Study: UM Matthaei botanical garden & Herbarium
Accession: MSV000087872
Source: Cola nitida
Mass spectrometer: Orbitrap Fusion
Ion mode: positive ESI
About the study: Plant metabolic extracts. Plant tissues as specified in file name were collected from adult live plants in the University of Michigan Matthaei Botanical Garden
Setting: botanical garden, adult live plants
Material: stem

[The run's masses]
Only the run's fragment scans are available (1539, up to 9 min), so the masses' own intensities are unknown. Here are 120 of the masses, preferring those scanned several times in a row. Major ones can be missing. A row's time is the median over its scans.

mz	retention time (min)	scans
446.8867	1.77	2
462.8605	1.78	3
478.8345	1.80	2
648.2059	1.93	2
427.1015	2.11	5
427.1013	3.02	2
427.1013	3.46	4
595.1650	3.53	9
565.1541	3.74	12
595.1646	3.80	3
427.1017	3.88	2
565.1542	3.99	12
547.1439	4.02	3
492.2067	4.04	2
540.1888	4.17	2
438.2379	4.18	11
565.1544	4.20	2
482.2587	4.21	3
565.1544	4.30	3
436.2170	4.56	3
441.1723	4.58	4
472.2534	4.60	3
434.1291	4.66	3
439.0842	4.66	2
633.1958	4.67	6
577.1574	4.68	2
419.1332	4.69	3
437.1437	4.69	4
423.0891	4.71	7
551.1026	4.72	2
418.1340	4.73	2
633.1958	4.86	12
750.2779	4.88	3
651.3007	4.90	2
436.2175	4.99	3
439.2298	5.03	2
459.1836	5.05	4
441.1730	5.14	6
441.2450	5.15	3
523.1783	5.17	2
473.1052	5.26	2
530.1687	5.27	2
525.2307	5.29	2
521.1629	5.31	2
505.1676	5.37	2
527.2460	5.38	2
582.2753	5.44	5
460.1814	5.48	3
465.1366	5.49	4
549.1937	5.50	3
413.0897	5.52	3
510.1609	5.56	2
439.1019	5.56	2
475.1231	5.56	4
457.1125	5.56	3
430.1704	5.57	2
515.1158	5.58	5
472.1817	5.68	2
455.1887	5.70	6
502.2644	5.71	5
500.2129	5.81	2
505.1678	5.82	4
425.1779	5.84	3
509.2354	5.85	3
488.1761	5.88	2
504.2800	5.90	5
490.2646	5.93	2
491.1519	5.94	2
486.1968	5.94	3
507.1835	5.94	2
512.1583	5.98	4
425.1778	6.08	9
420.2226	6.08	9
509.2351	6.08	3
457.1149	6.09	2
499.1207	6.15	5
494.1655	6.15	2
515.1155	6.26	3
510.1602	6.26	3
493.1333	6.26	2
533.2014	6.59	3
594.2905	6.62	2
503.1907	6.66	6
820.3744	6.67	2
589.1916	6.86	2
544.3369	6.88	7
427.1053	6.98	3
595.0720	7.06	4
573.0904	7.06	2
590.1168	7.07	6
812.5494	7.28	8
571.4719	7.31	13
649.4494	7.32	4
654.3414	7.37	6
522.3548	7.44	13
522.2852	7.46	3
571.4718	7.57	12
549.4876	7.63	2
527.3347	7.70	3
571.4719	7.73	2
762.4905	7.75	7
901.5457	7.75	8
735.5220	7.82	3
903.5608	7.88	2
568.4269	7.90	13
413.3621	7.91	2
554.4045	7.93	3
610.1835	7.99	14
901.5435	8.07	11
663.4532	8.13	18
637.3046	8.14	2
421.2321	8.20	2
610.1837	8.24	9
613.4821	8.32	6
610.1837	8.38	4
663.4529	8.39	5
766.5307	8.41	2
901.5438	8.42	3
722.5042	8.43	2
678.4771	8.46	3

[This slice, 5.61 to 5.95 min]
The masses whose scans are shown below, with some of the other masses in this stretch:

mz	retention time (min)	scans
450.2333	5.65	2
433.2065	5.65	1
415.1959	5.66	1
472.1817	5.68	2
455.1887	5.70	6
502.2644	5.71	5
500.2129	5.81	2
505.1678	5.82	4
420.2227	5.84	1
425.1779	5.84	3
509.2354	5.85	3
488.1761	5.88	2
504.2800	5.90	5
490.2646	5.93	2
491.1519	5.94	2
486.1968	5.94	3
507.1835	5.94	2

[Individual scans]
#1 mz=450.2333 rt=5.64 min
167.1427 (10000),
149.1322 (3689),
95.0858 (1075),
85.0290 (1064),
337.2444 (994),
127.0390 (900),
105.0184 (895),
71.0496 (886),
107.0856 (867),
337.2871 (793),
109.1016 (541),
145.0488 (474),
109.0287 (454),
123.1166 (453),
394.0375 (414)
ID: Ion C20H36NO10+, likely [M+NH4]+ of C20H32O10; structure open. This scan alone may not settle the call.
Annotated peaks:
  71.0496 C4H7O+
  85.0290 C4H5O2+
  95.0858 C7H11+
  105.0184 C3H5O4+
  107.0856 C8H11+
  109.0287 C6H5O2+
  109.1016 C8H13+
  123.1166 C9H15+
  127.0390 C6H7O3+
  145.0488 C6H9O4+
  149.1322 C11H17+
  167.1427 C11H19O+

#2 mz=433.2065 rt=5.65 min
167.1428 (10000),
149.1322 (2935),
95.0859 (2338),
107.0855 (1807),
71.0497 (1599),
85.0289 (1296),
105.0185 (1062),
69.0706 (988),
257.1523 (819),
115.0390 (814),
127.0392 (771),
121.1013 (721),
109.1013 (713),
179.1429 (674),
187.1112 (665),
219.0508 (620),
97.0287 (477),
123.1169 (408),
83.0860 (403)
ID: Appears at about the same time as scan 1, and the two masses fit one molecule, C20H32O10, as [M+NH4]+ there and [M+H]+ here. That would make the ion C20H33O10+.
Annotated peaks:
  69.0706 C5H9+
  71.0497 C4H7O+
  83.0860 C6H11+
  85.0289 C4H5O2+
  95.0859 C7H11+
  97.0287 C5H5O2+
  105.0185 C3H5O4+
  107.0855 C8H11+
  109.1013 C8H13+
  115.0390 C5H7O3+
  121.1013 C9H13+
  123.1169 C9H15+
  127.0392 C6H7O3+
  149.1322 C11H17+
  167.1428 C11H19O+
  179.1429 C12H19O+
  187.1112 C13H15O+
  219.0508 C8H11O7+

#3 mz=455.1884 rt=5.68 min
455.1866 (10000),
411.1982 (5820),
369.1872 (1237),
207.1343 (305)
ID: Appears at about the same time as scan 1, and the two masses fit one molecule, C20H32O10, as [M+NH4]+ there and [M+Na]+ here. So this ion is probably C20H32NaO10+.
Annotated peaks:
  369.1872 C17H30NaO7+
  411.1982 C19H32NaO8+
  455.1866 C20H32NaO10+ precursor

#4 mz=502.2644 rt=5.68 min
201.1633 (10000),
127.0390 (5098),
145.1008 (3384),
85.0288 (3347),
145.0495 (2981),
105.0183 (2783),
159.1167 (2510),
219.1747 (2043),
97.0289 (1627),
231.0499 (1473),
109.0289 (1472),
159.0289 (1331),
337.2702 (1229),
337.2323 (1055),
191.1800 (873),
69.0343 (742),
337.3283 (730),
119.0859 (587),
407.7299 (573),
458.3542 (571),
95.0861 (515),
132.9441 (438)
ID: Ion C24H40NO10+, likely [M+NH4]+ of C24H36O10; structure open. Likely class: Prenol lipids.
Annotated peaks:
  69.0343 C4H5O+
  85.0288 C4H5O2+
  95.0861 C7H11+
  97.0289 C5H5O2+
  105.0183 C3H5O4+
  109.0289 C6H5O2+
  119.0859 C9H11+
  127.0390 C6H7O3+
  145.0495 C6H9O4+
  145.1008 C11H13+
  159.0289 C6H7O5+
  159.1167 C12H15+
  191.1800 C14H23+
  201.1633 C15H21+
  219.1747 C15H23O+
  231.0499 C9H11O7+

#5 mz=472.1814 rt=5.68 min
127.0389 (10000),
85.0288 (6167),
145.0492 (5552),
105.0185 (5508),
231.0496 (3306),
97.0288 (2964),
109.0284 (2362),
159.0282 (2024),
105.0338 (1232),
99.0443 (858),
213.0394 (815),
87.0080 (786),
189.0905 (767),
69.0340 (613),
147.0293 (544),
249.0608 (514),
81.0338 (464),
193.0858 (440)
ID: Ion C21H30NO11+, likely [M+NH4]+ of C21H26O11; structure open.
Annotated peaks:
  69.0340 C4H5O+
  81.0338 C5H5O+
  85.0288 C4H5O2+
  87.0080 C3H3O3+
  97.0288 C5H5O2+
  99.0443 C5H7O2+
  105.0185 C3H5O4+
  105.0338 C7H5O+
  109.0284 C6H5O2+
  127.0389 C6H7O3+
  145.0492 C6H9O4+
  147.0293 C5H7O5+
  159.0282 C6H7O5+
  189.0905 C12H13O2+
  193.0858 C11H13O3+
  213.0394 C9H9O6+
  231.0496 C9H11O7+
  249.0608 C9H13O8+

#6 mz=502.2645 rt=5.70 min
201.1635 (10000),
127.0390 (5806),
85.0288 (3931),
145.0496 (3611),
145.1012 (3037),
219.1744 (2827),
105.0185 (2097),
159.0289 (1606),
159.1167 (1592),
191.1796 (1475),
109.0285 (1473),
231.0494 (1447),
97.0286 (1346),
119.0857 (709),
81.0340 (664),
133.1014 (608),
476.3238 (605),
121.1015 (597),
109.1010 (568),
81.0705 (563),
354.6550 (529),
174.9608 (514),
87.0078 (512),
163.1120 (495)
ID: Ion C24H40NO10+, likely [M+NH4]+ of C24H36O10; structure open. Likely class: Prenol lipids.
Annotated peaks:
  81.0340 C5H5O+
  81.0705 C6H9+
  85.0288 C4H5O2+
  87.0078 C3H3O3+
  97.0286 C5H5O2+
  105.0185 C3H5O4+
  109.0285 C6H5O2+
  109.1010 C8H13+
  119.0857 C9H11+
  121.1015 C9H13+
  127.0390 C6H7O3+
  133.1014 C10H13+
  145.0496 C6H9O4+
  145.1012 C11H13+
  159.0289 C6H7O5+
  159.1167 C12H15+
  163.1120 C11H15O+
  191.1796 C14H23+
  201.1635 C15H21+
  219.1744 C15H23O+
  231.0494 C9H11O7+

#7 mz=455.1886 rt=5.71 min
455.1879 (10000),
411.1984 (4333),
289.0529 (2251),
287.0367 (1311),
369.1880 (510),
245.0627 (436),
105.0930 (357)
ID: Comes out with scan 1, and the two masses fit one molecule, C20H32O10, as [M+NH4]+ there and [M+Na]+ here. The ion is then C20H32NaO10+.
Annotated peaks:
  245.0627 C8H14NaO7+
  287.0367 C9H12NaO9+
  289.0529 C9H14NaO9+
  369.1880 C17H30NaO7+
  411.1984 C19H32NaO8+
  455.1879 C20H32NaO10+ precursor

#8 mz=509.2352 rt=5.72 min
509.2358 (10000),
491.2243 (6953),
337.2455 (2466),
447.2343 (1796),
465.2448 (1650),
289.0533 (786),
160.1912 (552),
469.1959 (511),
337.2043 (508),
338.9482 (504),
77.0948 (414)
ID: Tentative composition C24H38NaO10+.
Annotated peaks:
  289.0533 C9H14NaO9+
  447.2343 C23H36NaO7+
  465.2448 C23H38NaO8+
  491.2243 C24H36NaO9+
  509.2358 C24H38NaO10+ precursor

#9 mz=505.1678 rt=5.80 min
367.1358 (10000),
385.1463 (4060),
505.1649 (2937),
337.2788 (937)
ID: Ion C23H30NaO11+, likely [M+Na]+ of C23H30O11; structure open.
Annotated peaks:
  367.1358 C16H24NaO8+
  385.1463 C16H26NaO9+
  505.1649 C23H30NaO11+ precursor

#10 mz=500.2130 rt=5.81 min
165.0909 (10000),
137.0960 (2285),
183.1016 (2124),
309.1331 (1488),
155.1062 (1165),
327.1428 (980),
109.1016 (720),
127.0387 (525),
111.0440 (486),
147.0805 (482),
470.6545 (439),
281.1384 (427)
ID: Comes out with scan 9, and together they fit one molecule, C23H30O11, as [M+Na]+ there and [M+NH4]+ here. So this ion is probably C23H34NO11+.
Annotated peaks:
  109.1016 C8H13+
  111.0440 C6H7O2+
  127.0387 C6H7O3+
  137.0960 C9H13O+
  147.0805 C10H11O+
  155.1062 C9H15O2+
  165.0909 C10H13O2+
  183.1016 C10H15O3+
  281.1384 C15H21O5+
  309.1331 C16H21O6+
  327.1428 C16H23O7+

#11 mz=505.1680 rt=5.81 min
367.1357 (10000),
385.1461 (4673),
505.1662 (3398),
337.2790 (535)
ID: Ion C23H30NaO11+, likely [M+Na]+ of C23H30O11; structure open.
Annotated peaks:
  367.1357 C16H24NaO8+
  385.1461 C16H26NaO9+
  505.1662 C23H30NaO11+ precursor

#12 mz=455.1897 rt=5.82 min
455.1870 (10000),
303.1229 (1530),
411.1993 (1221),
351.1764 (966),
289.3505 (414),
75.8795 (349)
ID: Elutes with scan 1, and the two masses fit one molecule, C20H32O10, as [M+NH4]+ there and [M+Na]+ here. So this ion is probably C20H32NaO10+.
Annotated peaks:
  303.1229 C17H19O5+
  351.1764 C17H28NaO6+
  411.1993 C19H32NaO8+
  455.1870 C20H32NaO10+ precursor

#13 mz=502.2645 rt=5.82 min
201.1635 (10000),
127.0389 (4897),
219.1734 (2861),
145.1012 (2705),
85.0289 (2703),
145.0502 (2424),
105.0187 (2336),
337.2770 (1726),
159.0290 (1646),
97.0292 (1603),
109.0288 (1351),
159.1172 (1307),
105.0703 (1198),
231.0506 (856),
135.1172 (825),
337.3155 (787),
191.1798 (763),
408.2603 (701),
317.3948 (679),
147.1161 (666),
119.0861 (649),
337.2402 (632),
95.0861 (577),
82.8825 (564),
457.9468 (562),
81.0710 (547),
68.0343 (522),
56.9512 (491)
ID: Ion C24H40NO10+, likely [M+NH4]+ of C24H36O10; structure open. Likely class: Prenol lipids.
Annotated peaks:
  81.0710 C6H9+
  85.0289 C4H5O2+
  95.0861 C7H11+
  97.0292 C5H5O2+
  105.0187 C3H5O4+
  105.0703 C8H9+
  109.0288 C6H5O2+
  119.0861 C9H11+
  127.0389 C6H7O3+
  135.1172 C10H15+
  145.0502 C6H9O4+
  145.1012 C11H13+
  147.1161 C11H15+
  159.0290 C6H7O5+
  159.1172 C12H15+
  191.1798 C14H23+
  201.1635 C15H21+
  231.0506 C9H11O7+

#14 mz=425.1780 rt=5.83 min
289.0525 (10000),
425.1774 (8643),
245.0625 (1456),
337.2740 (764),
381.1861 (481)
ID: Ion C19H30NaO9+, likely [M+Na]+ of C19H30O9; structure open.
Annotated peaks:
  245.0625 C8H14NaO7+
  289.0525 C9H14NaO9+
  425.1774 C19H30NaO9+ precursor

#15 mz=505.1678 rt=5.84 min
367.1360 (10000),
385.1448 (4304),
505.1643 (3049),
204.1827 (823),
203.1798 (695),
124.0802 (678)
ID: Tentative composition C23H30NaO11+.
Annotated peaks:
  203.1798 C15H23+
  367.1360 C16H24NaO8+
  505.1643 C23H30NaO11+ precursor

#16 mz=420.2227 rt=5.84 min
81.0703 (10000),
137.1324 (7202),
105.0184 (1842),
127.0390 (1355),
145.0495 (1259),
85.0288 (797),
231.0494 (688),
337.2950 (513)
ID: Comes out with scan 14, and together they fit one molecule, C19H30O9, as [M+Na]+ there and [M+NH4]+ here. So this ion is probably C19H34NO9+.
Annotated peaks:
  81.0703 C6H9+
  85.0288 C4H5O2+
  105.0184 C3H5O4+
  127.0390 C6H7O3+
  137.1324 C10H17+
  145.0495 C6H9O4+
  231.0494 C9H11O7+
Candidates for C19H30O9 [M+NH4]+, with the chance of each:
  0.44 C=CC(C)(CCC=C(C)C)OC1OC(COC(=O)CC(=O)O)C(O)C(O)C1O
  0.33 CC(C)=CCCC(C)=CCOC1OC(COC(=O)CC(=O)O)C(O)C(O)C1O
  0.23 something else

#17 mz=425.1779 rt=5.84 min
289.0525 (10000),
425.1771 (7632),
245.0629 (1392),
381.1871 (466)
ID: Ion C19H30NaO9+, likely [M+Na]+ of C19H30O9; structure open.
Annotated peaks:
  245.0629 C8H14NaO7+
  289.0525 C9H14NaO9+
  381.1871 C18H30NaO7+
  425.1771 C19H30NaO9+ precursor

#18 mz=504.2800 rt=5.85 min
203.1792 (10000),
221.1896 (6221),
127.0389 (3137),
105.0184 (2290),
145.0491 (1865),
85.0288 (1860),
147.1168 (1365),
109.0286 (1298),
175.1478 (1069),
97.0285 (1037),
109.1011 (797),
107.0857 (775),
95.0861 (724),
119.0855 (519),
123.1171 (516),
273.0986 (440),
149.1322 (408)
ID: Ion C24H42NO10+, likely [M+NH4]+ of C24H38O10; structure open. Likely class: Prenol lipids.
Annotated peaks:
  85.0288 C4H5O2+
  95.0861 C7H11+
  97.0285 C5H5O2+
  105.0184 C3H5O4+
  107.0857 C8H11+
  109.0286 C6H5O2+
  109.1011 C8H13+
  119.0855 C9H11+
  123.1171 C9H15+
  127.0389 C6H7O3+
  145.0491 C6H9O4+
  147.1168 C11H15+
  149.1322 C11H17+
  175.1478 C13H19+
  203.1792 C15H23+
  221.1896 C15H25O+

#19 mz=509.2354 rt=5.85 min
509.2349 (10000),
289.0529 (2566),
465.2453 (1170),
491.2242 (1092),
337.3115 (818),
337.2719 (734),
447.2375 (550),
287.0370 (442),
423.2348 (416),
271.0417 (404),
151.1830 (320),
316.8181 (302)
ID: Elutes with scan 18, and together they fit one molecule, C24H38O10, as [M+NH4]+ there and [M+Na]+ here. So this ion is probably C24H38NaO10+.
Annotated peaks:
  271.0417 C9H12NaO8+
  287.0370 C9H12NaO9+
  289.0529 C9H14NaO9+
  423.2348 C21H36NaO7+
  447.2375 C23H36NaO7+
  465.2453 C23H38NaO8+
  491.2242 C24H36NaO9+
  509.2349 C24H38NaO10+ precursor

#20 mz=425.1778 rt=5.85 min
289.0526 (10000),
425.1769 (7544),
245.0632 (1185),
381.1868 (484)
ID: Ion C19H30NaO9+, likely [M+Na]+ of C19H30O9; structure open.
Annotated peaks:
  245.0632 C8H14NaO7+
  289.0526 C9H14NaO9+
  381.1868 C18H30NaO7+
  425.1769 C19H30NaO9+ precursor

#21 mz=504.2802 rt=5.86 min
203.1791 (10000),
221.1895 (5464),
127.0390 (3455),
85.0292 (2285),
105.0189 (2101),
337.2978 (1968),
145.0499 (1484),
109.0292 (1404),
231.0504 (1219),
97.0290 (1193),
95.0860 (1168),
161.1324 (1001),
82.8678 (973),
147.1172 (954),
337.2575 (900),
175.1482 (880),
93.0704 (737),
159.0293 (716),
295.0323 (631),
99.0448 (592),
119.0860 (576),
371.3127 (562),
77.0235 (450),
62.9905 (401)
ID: Ion C24H42NO10+, likely [M+NH4]+ of C24H38O10; structure open. Likely class: Prenol lipids.
Annotated peaks:
  77.0235 C2H5O3+
  85.0292 C4H5O2+
  93.0704 C7H9+
  95.0860 C7H11+
  97.0290 C5H5O2+
  99.0448 C5H7O2+
  105.0189 C3H5O4+
  109.0292 C6H5O2+
  119.0860 C9H11+
  127.0390 C6H7O3+
  145.0499 C6H9O4+
  147.1172 C11H15+
  159.0293 C6H7O5+
  161.1324 C12H17+
  175.1482 C13H19+
  203.1791 C15H23+
  221.1895 C15H25O+
  231.0504 C9H11O7+
  337.2575 C17H37O6+

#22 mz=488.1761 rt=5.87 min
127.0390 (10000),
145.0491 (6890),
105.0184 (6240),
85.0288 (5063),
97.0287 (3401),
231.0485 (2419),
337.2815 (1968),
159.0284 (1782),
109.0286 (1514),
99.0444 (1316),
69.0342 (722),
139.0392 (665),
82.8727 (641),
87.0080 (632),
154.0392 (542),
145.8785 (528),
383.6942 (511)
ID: Ion C21H30NO12+, likely [M+NH4]+ of C21H26O12; structure open.
Annotated peaks:
  69.0342 C4H5O+
  85.0288 C4H5O2+
  87.0080 C3H3O3+
  97.0287 C5H5O2+
  99.0444 C5H7O2+
  105.0184 C3H5O4+
  109.0286 C6H5O2+
  127.0390 C6H7O3+
  139.0392 C7H7O3+
  145.0491 C6H9O4+
  159.0284 C6H7O5+

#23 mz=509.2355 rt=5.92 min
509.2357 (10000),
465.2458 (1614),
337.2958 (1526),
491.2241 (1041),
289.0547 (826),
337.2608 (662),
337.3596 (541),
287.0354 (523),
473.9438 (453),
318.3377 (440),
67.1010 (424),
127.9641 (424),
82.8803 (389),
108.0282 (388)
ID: Appears at about the same time as scan 18, and together they fit one molecule, C24H38O10, as [M+NH4]+ there and [M+Na]+ here. The ion is then C24H38NaO10+.

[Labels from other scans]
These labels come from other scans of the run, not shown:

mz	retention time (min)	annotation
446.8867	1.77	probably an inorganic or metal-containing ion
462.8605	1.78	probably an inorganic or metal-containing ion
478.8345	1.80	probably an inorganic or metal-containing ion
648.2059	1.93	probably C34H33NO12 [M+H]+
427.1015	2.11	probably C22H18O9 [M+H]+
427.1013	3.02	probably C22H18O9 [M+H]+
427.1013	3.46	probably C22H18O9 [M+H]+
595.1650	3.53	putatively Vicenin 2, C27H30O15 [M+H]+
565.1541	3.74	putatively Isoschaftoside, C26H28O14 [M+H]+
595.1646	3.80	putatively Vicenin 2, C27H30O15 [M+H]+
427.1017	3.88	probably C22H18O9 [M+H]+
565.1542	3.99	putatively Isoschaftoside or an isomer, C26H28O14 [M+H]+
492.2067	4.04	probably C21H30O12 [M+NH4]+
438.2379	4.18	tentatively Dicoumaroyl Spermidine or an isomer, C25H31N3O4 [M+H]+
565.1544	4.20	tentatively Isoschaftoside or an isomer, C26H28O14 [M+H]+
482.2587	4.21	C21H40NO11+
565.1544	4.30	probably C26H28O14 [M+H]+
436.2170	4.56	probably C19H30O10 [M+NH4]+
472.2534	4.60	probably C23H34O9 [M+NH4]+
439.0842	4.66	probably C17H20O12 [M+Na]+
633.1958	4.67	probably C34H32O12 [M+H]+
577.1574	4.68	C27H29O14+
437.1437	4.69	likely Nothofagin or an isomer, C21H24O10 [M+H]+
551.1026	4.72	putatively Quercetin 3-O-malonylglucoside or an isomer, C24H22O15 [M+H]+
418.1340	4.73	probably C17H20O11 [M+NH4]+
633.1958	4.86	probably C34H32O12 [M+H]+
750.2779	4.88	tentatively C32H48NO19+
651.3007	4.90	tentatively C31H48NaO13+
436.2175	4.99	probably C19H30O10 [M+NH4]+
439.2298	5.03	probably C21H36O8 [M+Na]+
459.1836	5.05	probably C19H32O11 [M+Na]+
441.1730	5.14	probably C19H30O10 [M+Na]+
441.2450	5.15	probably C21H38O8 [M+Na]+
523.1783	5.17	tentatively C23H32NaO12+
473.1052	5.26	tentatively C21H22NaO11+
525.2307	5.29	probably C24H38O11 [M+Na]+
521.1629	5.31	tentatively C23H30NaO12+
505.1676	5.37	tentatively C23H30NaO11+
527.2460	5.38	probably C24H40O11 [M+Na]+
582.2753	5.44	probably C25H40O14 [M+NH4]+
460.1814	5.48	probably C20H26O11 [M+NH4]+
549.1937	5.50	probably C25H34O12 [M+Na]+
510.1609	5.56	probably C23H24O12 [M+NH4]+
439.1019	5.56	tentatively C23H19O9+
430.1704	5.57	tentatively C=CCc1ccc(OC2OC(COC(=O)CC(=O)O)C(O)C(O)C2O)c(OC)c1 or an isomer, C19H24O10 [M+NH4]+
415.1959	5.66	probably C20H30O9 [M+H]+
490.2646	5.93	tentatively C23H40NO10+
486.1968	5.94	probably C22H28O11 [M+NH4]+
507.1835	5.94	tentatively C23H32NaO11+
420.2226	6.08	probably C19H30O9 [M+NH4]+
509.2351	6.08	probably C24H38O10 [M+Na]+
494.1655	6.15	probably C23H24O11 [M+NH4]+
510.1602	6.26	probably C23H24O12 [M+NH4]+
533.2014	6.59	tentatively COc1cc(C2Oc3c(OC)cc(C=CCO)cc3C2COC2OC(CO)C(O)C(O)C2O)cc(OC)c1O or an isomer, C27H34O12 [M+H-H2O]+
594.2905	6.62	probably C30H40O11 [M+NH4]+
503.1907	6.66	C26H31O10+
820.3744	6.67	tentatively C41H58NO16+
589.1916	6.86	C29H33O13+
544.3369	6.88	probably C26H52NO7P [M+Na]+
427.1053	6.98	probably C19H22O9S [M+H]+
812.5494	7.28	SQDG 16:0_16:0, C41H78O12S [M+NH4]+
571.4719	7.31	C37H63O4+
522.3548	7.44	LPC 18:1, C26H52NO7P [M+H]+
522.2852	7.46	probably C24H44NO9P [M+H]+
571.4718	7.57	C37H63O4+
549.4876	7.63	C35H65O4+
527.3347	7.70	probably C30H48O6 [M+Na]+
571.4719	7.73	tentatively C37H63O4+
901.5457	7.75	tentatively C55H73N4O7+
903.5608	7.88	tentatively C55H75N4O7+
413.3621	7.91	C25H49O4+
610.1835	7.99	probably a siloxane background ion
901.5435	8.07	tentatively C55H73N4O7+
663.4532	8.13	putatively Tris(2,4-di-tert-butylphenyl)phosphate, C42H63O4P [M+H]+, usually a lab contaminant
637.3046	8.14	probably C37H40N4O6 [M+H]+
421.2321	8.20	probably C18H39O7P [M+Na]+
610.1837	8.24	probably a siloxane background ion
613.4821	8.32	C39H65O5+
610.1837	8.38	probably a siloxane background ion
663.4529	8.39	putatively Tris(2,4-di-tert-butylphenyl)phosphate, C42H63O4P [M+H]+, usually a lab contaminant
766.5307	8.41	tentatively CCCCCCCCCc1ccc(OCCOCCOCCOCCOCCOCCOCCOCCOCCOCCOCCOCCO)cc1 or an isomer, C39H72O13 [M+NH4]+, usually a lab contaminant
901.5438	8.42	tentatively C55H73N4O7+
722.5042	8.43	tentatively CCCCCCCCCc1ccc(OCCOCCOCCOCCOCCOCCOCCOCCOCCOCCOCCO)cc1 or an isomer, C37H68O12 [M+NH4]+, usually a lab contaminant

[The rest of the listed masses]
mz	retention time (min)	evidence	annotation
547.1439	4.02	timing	probably [M+H-H2O]+ of the molecule that gives 565.1542 (putatively Isoschaftoside or an isomer)
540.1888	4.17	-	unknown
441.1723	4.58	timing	probably [M+Na]+ of the molecule that gives 436.2170 (C19H30O10)
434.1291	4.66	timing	probably [M+NH4]+ of the molecule that gives 439.0842 (C17H20O12)
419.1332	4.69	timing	probably [M+H-H2O]+ of the molecule that gives 437.1437 (likely Nothofagin or an isomer)
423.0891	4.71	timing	probably [M+Na]+ of the molecule that gives 418.1340 (C17H20O11)
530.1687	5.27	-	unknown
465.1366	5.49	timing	probably [M+Na]+ of the molecule that gives 460.1814 (C20H26O11)
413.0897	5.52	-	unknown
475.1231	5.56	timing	probably [M+H-H2O]+ of the molecule that gives 510.1609 (C23H24O12)
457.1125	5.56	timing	probably [M+H-2H2O]+ of the molecule that gives 510.1609 (C23H24O12)
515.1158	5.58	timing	probably [M+Na]+ of the molecule that gives 510.1609 (C23H24O12)
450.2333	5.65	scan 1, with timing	probably [M+NH4]+ of the molecule that gives 433.2065 (C20H32O10)
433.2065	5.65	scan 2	probably C20H32O10 [M+H]+
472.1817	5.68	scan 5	probably C21H26O11 [M+NH4]+
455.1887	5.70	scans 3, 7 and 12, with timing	probably [M+Na]+ of the molecule that gives 433.2065 (C20H32O10)
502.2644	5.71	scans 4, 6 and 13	probably C24H36O10 [M+NH4]+
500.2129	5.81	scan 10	probably C23H30O11 [M+NH4]+
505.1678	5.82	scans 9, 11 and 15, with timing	probably [M+Na]+ of the molecule that gives 500.2129 (C23H30O11)
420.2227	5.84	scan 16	probably C19H30O9 [M+NH4]+
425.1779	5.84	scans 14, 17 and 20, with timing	probably [M+Na]+ of the molecule that gives 420.2227 (C19H30O9)
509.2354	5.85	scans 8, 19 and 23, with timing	probably [M+Na]+ of the molecule that gives 504.2800 (C24H38O10)
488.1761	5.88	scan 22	probably C21H26O12 [M+NH4]+
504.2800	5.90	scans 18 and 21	probably C24H38O10 [M+NH4]+
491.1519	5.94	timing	probably [M+Na]+ of the molecule that gives 486.1968 (C22H28O11)
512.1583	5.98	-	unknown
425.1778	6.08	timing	probably [M+Na]+ of the molecule that gives 420.2226 (C19H30O9)
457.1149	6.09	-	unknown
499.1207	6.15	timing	probably [M+Na]+ of the molecule that gives 494.1655 (C23H24O11)
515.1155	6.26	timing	probably [M+Na]+ of the molecule that gives 510.1602 (C23H24O12)
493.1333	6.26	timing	probably [M+H]+ of the molecule that gives 510.1602 (C23H24O12)
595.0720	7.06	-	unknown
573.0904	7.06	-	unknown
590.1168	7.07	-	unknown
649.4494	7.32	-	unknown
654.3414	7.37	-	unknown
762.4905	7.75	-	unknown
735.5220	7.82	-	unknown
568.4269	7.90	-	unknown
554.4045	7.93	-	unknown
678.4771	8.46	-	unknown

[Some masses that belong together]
- At 3.99 min, 2 masses probably come from one molecule, putatively Isoschaftoside or an isomer (C26H28O14): 565.1542 [M+H]+ and 547.1439 [M+H-H2O]+.
- At 4.56 min, 2 masses probably come from one molecule, C19H30O10: 436.2170 [M+NH4]+ and 441.1723 [M+Na]+.
- At 4.66 min, 2 masses probably come from one molecule, C17H20O12: 439.0842 [M+Na]+ and 434.1291 [M+NH4]+.
- At 4.69 min, 2 masses probably come from one molecule, likely Nothofagin or an isomer (C21H24O10): 437.1437 [M+H]+ and 419.1332 [M+H-H2O]+.
- At 4.73 min, 2 masses probably come from one molecule, C17H20O11: 418.1340 [M+NH4]+ and 423.0891 [M+Na]+.
- At 5.48 min, 2 masses probably come from one molecule, C20H26O11: 460.1814 [M+NH4]+ and 465.1366 [M+Na]+.
- At 5.56 min, 4 masses probably come from one molecule, C23H24O12: 510.1609 [M+NH4]+, 515.1158 [M+Na]+, 475.1231 [M+H-H2O]+ and 457.1125 [M+H-2H2O]+.
- At 5.65 min, 3 masses probably come from one molecule, C20H32O10: 433.2065 [M+H]+, 455.1887 [M+Na]+ and 450.2333 [M+NH4]+.
- At 5.81 min, 2 masses probably come from one molecule, C23H30O11: 500.2129 [M+NH4]+ and 505.1678 [M+Na]+.
- At 5.84 min, 2 masses probably come from one molecule, C19H30O9: 420.2227 [M+NH4]+ and 425.1779 [M+Na]+.
- At 5.90 min, 2 masses probably come from one molecule, C24H38O10: 504.2800 [M+NH4]+ and 509.2354 [M+Na]+.
- At 5.94 min, 2 masses probably come from one molecule, C22H28O11: 486.1968 [M+NH4]+ and 491.1519 [M+Na]+.
- At 6.08 min, 2 masses probably come from one molecule, C19H30O9: 420.2226 [M+NH4]+ and 425.1778 [M+Na]+.
- At 6.15 min, 2 masses probably come from one molecule, C23H24O11: 494.1655 [M+NH4]+ and 499.1207 [M+Na]+.
- At 6.26 min, 3 masses probably come from one molecule, C23H24O12: 510.1602 [M+NH4]+, 493.1333 [M+H]+ and 515.1155 [M+Na]+.